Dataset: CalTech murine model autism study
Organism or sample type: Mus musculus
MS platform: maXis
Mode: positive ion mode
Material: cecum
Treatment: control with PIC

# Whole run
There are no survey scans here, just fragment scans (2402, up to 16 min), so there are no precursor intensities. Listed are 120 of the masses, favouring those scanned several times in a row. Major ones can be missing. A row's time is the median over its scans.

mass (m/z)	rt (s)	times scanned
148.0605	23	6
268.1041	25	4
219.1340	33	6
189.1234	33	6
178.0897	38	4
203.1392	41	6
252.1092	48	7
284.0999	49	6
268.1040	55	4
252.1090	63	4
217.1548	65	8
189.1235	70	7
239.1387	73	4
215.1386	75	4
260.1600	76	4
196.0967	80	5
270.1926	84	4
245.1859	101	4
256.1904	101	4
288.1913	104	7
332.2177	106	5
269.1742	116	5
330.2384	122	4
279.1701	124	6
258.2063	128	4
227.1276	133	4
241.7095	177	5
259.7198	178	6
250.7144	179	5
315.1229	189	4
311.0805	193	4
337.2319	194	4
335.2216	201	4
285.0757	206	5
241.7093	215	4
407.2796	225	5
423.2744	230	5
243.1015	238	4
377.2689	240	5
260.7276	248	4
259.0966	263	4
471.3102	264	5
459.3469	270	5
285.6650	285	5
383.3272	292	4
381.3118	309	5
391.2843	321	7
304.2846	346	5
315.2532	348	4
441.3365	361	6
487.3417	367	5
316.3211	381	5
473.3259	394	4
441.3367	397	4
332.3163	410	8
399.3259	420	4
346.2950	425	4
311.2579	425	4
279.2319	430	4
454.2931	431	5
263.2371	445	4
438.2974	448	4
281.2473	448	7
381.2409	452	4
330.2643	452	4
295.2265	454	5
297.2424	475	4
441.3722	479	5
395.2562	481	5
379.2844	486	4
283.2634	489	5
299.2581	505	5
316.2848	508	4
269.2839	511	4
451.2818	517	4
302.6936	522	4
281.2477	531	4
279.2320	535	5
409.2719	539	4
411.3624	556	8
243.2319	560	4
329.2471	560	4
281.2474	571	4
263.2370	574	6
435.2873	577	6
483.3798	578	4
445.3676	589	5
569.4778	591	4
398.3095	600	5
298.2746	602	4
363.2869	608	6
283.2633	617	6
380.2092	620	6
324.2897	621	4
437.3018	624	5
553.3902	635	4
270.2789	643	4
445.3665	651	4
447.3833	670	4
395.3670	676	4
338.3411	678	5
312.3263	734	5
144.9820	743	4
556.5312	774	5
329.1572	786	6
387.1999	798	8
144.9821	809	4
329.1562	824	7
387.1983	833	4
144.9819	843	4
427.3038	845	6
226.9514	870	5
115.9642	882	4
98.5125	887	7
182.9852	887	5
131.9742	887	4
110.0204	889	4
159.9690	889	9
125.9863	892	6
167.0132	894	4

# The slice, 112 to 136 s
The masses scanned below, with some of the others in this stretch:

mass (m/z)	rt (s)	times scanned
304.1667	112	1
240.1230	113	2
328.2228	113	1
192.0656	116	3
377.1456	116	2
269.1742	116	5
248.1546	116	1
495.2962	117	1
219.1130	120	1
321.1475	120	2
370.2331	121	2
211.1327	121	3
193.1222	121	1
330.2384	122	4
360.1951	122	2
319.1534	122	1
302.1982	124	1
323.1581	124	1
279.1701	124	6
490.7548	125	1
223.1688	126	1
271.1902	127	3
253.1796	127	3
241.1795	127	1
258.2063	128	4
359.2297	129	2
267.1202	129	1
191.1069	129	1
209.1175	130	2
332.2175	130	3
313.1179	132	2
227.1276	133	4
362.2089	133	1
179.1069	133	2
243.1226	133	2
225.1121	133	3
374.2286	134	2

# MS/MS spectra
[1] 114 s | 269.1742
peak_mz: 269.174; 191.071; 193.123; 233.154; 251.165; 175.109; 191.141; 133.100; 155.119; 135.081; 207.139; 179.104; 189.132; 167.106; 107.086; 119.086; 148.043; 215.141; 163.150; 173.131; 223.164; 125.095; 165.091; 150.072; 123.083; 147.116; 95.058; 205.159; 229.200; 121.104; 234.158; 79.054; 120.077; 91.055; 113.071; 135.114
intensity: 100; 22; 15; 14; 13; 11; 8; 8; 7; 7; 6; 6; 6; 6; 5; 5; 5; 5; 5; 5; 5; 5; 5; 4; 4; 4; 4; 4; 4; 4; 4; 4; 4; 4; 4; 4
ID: Mass differences fit H2O to 251.165, 2 H2O to 233.154, CH2O2 + H2O to 205.159. Fragments with one fitting formula: 135.081 C9H11O+, 119.086 C9H11+, 107.086 C8H11+, 91.055 C7H7+, 79.054 C6H7+. No confident formula. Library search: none.

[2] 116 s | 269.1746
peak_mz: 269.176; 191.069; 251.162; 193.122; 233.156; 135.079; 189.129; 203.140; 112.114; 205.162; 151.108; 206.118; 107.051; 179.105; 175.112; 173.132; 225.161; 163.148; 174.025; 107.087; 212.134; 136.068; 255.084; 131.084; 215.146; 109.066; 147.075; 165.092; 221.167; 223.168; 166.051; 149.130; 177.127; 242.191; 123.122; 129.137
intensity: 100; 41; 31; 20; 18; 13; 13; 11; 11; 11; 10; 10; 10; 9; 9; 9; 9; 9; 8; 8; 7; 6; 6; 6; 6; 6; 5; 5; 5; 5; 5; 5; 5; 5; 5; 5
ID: Mass differences fit CH2O2 to 223.168. Tentative composition C15H25O4+. A better scan would help confirm this.

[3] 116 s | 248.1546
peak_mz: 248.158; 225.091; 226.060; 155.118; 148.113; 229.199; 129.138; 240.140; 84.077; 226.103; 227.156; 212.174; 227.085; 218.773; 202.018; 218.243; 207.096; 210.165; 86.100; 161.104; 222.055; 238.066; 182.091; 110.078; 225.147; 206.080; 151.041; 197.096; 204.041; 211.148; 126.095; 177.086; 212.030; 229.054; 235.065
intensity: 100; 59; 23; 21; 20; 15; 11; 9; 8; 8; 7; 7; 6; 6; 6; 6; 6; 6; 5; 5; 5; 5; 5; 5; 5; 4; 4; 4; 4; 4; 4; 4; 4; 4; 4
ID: Fragments with one fitting formula: 129.138 C7H17N2+. No confident formula. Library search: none.

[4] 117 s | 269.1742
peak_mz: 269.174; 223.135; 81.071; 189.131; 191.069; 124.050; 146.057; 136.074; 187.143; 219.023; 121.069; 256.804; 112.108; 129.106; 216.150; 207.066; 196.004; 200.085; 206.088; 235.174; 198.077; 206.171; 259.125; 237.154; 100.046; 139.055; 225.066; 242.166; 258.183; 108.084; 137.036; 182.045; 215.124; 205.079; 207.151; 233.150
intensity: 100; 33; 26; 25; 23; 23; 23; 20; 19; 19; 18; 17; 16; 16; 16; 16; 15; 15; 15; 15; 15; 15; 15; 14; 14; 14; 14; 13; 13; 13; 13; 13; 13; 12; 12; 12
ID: Ion formula C15H25O4+; adduct and structure open. A better scan would help confirm this. Much of the strong signal is not assigned to this ion.

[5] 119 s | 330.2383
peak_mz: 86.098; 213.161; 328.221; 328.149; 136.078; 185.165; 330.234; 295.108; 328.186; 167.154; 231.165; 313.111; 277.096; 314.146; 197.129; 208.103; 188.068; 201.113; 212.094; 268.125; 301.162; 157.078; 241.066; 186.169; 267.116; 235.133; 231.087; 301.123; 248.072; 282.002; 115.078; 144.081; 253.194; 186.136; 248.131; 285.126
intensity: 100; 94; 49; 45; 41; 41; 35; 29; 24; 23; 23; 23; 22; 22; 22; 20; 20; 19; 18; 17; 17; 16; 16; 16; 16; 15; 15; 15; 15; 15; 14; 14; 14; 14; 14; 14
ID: Tentative composition C16H32N3O4+.

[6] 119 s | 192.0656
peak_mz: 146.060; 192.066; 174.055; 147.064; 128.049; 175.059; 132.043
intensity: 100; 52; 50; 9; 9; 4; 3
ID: Assigned product ions: 174.055 C10H8NO2+, 146.060 C9H8NO+, 128.049 C9H6N+. Ion formula C10H10NO3+; adduct and structure open. Confidence 1.00.

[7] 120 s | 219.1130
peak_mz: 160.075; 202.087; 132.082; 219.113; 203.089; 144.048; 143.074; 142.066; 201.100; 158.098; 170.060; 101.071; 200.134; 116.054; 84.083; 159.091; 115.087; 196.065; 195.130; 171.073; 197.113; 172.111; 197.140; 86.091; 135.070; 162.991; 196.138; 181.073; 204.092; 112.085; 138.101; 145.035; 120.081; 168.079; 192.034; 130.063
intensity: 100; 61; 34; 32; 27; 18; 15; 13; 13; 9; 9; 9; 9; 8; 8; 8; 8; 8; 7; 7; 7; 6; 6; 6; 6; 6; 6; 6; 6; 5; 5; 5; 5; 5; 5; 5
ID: Fragment formulas: 202.087 C12H12NO2+, 160.075 C10H10NO+, 142.066 C10H8N+. Likely formula C12H14N2O2 ([M+H]+, ion C12H15N2O2+). Confidence 0.97.
Structure candidates for C12H14N2O2 [M+H]+, most likely first: 2-(1H-indol-3-ylmethylamino)propanoic acid, CC(NCc1c[nH]c2ccccc12)C(=O)O 31%; none of these 69%

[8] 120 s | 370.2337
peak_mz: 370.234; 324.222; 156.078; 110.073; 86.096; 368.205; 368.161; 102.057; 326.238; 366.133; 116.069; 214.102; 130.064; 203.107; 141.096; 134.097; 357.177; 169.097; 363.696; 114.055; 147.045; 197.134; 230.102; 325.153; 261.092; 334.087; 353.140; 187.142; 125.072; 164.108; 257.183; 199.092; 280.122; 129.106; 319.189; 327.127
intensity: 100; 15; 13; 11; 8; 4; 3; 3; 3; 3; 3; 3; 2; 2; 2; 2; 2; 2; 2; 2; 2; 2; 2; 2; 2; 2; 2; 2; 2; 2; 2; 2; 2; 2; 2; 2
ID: Fragments with one fitting formula: 164.108 C10H14NO+, 134.097 C9H12N+, 116.069 C5H10NO2+, 86.096 C5H12N+. No confident formula. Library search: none.

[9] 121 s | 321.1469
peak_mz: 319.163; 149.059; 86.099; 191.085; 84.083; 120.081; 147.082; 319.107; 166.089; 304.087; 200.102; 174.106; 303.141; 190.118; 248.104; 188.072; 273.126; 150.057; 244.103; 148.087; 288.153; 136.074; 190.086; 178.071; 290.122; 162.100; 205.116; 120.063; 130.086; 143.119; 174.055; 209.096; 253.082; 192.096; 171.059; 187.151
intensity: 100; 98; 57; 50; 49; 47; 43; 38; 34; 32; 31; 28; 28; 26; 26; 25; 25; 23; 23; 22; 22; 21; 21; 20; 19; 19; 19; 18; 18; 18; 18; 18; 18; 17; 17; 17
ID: Fragments with one fitting formula: 143.119 C7H15N2O+, 120.081 C8H10N+. No confident formula. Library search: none.

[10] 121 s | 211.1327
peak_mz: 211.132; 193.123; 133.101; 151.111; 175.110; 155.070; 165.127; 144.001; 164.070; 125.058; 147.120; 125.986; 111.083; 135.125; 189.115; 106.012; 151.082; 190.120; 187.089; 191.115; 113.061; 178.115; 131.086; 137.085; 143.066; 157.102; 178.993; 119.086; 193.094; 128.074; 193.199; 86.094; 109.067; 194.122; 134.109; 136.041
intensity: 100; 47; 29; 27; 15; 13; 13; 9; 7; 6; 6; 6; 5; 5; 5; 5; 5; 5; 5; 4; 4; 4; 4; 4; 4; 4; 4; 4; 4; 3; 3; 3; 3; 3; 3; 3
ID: Ion formula C12H19O3+; adduct and structure open. Confidence 1.00.

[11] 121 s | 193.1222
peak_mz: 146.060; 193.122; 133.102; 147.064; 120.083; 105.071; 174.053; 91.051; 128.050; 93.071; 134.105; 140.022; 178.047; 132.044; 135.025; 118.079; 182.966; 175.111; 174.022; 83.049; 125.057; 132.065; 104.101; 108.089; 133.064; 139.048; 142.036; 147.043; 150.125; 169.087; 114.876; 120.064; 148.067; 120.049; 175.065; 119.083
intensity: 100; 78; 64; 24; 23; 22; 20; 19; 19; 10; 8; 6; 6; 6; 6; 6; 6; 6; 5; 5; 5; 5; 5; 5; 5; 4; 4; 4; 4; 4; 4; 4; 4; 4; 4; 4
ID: Mass differences fit C2H4O2 to 133.102. Likely formula C12H16O2 ([M+H]+, ion C12H17O2+). Much of the strong signal is not assigned to this ion.

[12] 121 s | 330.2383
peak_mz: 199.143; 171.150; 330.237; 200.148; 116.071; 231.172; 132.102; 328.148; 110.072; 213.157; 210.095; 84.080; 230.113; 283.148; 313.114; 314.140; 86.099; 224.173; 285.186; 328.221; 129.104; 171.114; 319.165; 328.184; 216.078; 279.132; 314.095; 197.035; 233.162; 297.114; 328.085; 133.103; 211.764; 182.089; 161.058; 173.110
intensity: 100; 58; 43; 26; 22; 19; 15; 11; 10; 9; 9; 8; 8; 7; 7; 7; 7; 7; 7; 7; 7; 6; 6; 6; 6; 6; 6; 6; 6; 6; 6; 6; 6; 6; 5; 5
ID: Likely formula C16H31N3O4 ([M+H]+, ion C16H32N3O4+). Confidence 0.83.

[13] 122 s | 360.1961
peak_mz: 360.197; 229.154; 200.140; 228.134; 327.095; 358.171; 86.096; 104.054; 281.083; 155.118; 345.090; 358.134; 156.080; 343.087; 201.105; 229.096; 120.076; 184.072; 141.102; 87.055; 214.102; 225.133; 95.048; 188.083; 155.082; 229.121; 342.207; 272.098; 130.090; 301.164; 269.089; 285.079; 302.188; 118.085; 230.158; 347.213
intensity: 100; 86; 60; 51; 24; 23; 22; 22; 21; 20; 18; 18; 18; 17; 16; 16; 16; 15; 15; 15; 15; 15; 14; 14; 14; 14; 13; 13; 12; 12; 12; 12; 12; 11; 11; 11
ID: Fragments with one fitting formula: 118.085 C5H12NO2+, 87.055 C3H7N2O+, 86.096 C5H12N+. No confident formula. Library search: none.

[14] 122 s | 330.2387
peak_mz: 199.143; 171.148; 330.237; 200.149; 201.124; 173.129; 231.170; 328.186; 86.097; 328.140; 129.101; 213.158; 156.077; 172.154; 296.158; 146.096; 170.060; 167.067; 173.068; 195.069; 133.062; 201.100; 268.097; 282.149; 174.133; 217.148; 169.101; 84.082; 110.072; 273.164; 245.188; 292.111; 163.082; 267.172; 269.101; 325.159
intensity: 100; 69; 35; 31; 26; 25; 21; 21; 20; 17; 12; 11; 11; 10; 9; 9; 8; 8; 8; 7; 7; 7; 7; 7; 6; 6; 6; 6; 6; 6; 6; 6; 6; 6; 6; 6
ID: Assigned product ions: 199.143 C10H19N2O2+, 171.148 C9H19N2O+. Tentative composition C16H32N3O4+. Confidence 0.58.

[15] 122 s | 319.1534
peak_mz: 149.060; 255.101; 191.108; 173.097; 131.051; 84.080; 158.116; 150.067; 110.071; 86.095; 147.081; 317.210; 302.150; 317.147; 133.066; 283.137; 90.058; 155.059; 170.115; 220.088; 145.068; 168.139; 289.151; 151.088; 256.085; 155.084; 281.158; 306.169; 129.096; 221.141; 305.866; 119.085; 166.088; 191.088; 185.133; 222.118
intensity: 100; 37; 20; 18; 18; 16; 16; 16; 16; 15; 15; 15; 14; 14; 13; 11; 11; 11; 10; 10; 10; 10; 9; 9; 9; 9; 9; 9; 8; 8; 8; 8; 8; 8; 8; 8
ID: Mass differences fit C6H10O4 to 173.097. Fragments with one fitting formula: 168.139 C10H18NO+, 119.085 C9H11+, 84.080 C5H10N+. No confident formula. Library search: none.

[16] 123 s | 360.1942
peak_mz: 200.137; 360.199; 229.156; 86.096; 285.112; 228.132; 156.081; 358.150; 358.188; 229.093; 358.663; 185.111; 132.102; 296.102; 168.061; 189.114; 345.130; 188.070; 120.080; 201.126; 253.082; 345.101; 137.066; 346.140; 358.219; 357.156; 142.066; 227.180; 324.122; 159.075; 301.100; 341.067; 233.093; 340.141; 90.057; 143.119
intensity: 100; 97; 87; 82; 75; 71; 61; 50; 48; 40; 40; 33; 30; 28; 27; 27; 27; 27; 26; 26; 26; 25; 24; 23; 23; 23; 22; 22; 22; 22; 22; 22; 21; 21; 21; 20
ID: Fragments with one fitting formula: 156.081 C11H10N+, 143.119 C7H15N2O+, 142.066 C10H8N+, 120.080 C8H10N+, 86.096 C5H12N+. No confident formula. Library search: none.

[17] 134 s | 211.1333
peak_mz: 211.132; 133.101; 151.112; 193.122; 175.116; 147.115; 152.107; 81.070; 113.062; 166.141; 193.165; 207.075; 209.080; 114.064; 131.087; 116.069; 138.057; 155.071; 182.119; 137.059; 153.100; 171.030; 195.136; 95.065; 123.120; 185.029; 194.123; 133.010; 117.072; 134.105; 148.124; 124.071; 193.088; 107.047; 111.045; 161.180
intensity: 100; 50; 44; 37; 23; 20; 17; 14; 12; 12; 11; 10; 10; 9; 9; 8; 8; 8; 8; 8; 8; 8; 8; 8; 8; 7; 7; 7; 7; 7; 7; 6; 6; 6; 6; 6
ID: Mass differences fit H2O to 193.122, C4H8 to 155.071, C2H4O2 to 151.112. Ion formula C12H19O3+; adduct and structure open.

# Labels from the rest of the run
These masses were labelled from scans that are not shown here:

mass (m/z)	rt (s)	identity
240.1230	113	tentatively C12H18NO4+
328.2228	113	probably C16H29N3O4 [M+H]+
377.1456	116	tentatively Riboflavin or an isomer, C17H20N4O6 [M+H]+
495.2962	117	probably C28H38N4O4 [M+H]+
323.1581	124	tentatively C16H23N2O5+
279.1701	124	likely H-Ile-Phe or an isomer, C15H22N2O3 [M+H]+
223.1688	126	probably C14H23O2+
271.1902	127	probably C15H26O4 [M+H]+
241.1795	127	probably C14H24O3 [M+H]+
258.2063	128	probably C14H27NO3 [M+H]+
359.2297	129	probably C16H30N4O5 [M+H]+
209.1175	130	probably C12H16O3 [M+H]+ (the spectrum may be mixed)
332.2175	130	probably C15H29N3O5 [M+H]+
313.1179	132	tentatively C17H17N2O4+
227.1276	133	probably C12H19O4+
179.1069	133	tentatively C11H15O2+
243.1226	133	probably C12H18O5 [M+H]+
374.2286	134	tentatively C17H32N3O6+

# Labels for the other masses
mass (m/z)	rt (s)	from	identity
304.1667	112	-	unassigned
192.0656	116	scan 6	C10H10NO3+
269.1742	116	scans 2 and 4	tentatively C15H25O4+
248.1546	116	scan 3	unassigned
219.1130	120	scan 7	probably C12H14N2O2 [M+H]+
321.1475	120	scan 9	unassigned
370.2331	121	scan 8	unassigned
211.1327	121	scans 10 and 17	C12H19O3+
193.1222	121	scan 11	probably C12H16O2 [M+H]+ (the spectrum may be mixed)
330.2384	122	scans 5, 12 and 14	probably C16H31N3O4 [M+H]+
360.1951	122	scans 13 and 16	unassigned
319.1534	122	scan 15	unassigned
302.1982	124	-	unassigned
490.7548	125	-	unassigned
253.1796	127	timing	probably [M+H-H2O]+ of the molecule that gives 271.1902 (C15H26O4)
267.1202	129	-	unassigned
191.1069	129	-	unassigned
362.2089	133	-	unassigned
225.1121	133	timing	probably [M+H-H2O]+ of the molecule that gives 243.1226 (C12H18O5)

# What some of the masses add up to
- At 127 s, 2 masses probably come from one molecule, C15H26O4: 271.1902 [M+H]+ and 253.1796 [M+H-H2O]+.
- At 133 s, 2 masses probably come from one molecule, C12H18O5: 243.1226 [M+H]+ and 225.1121 [M+H-H2O]+.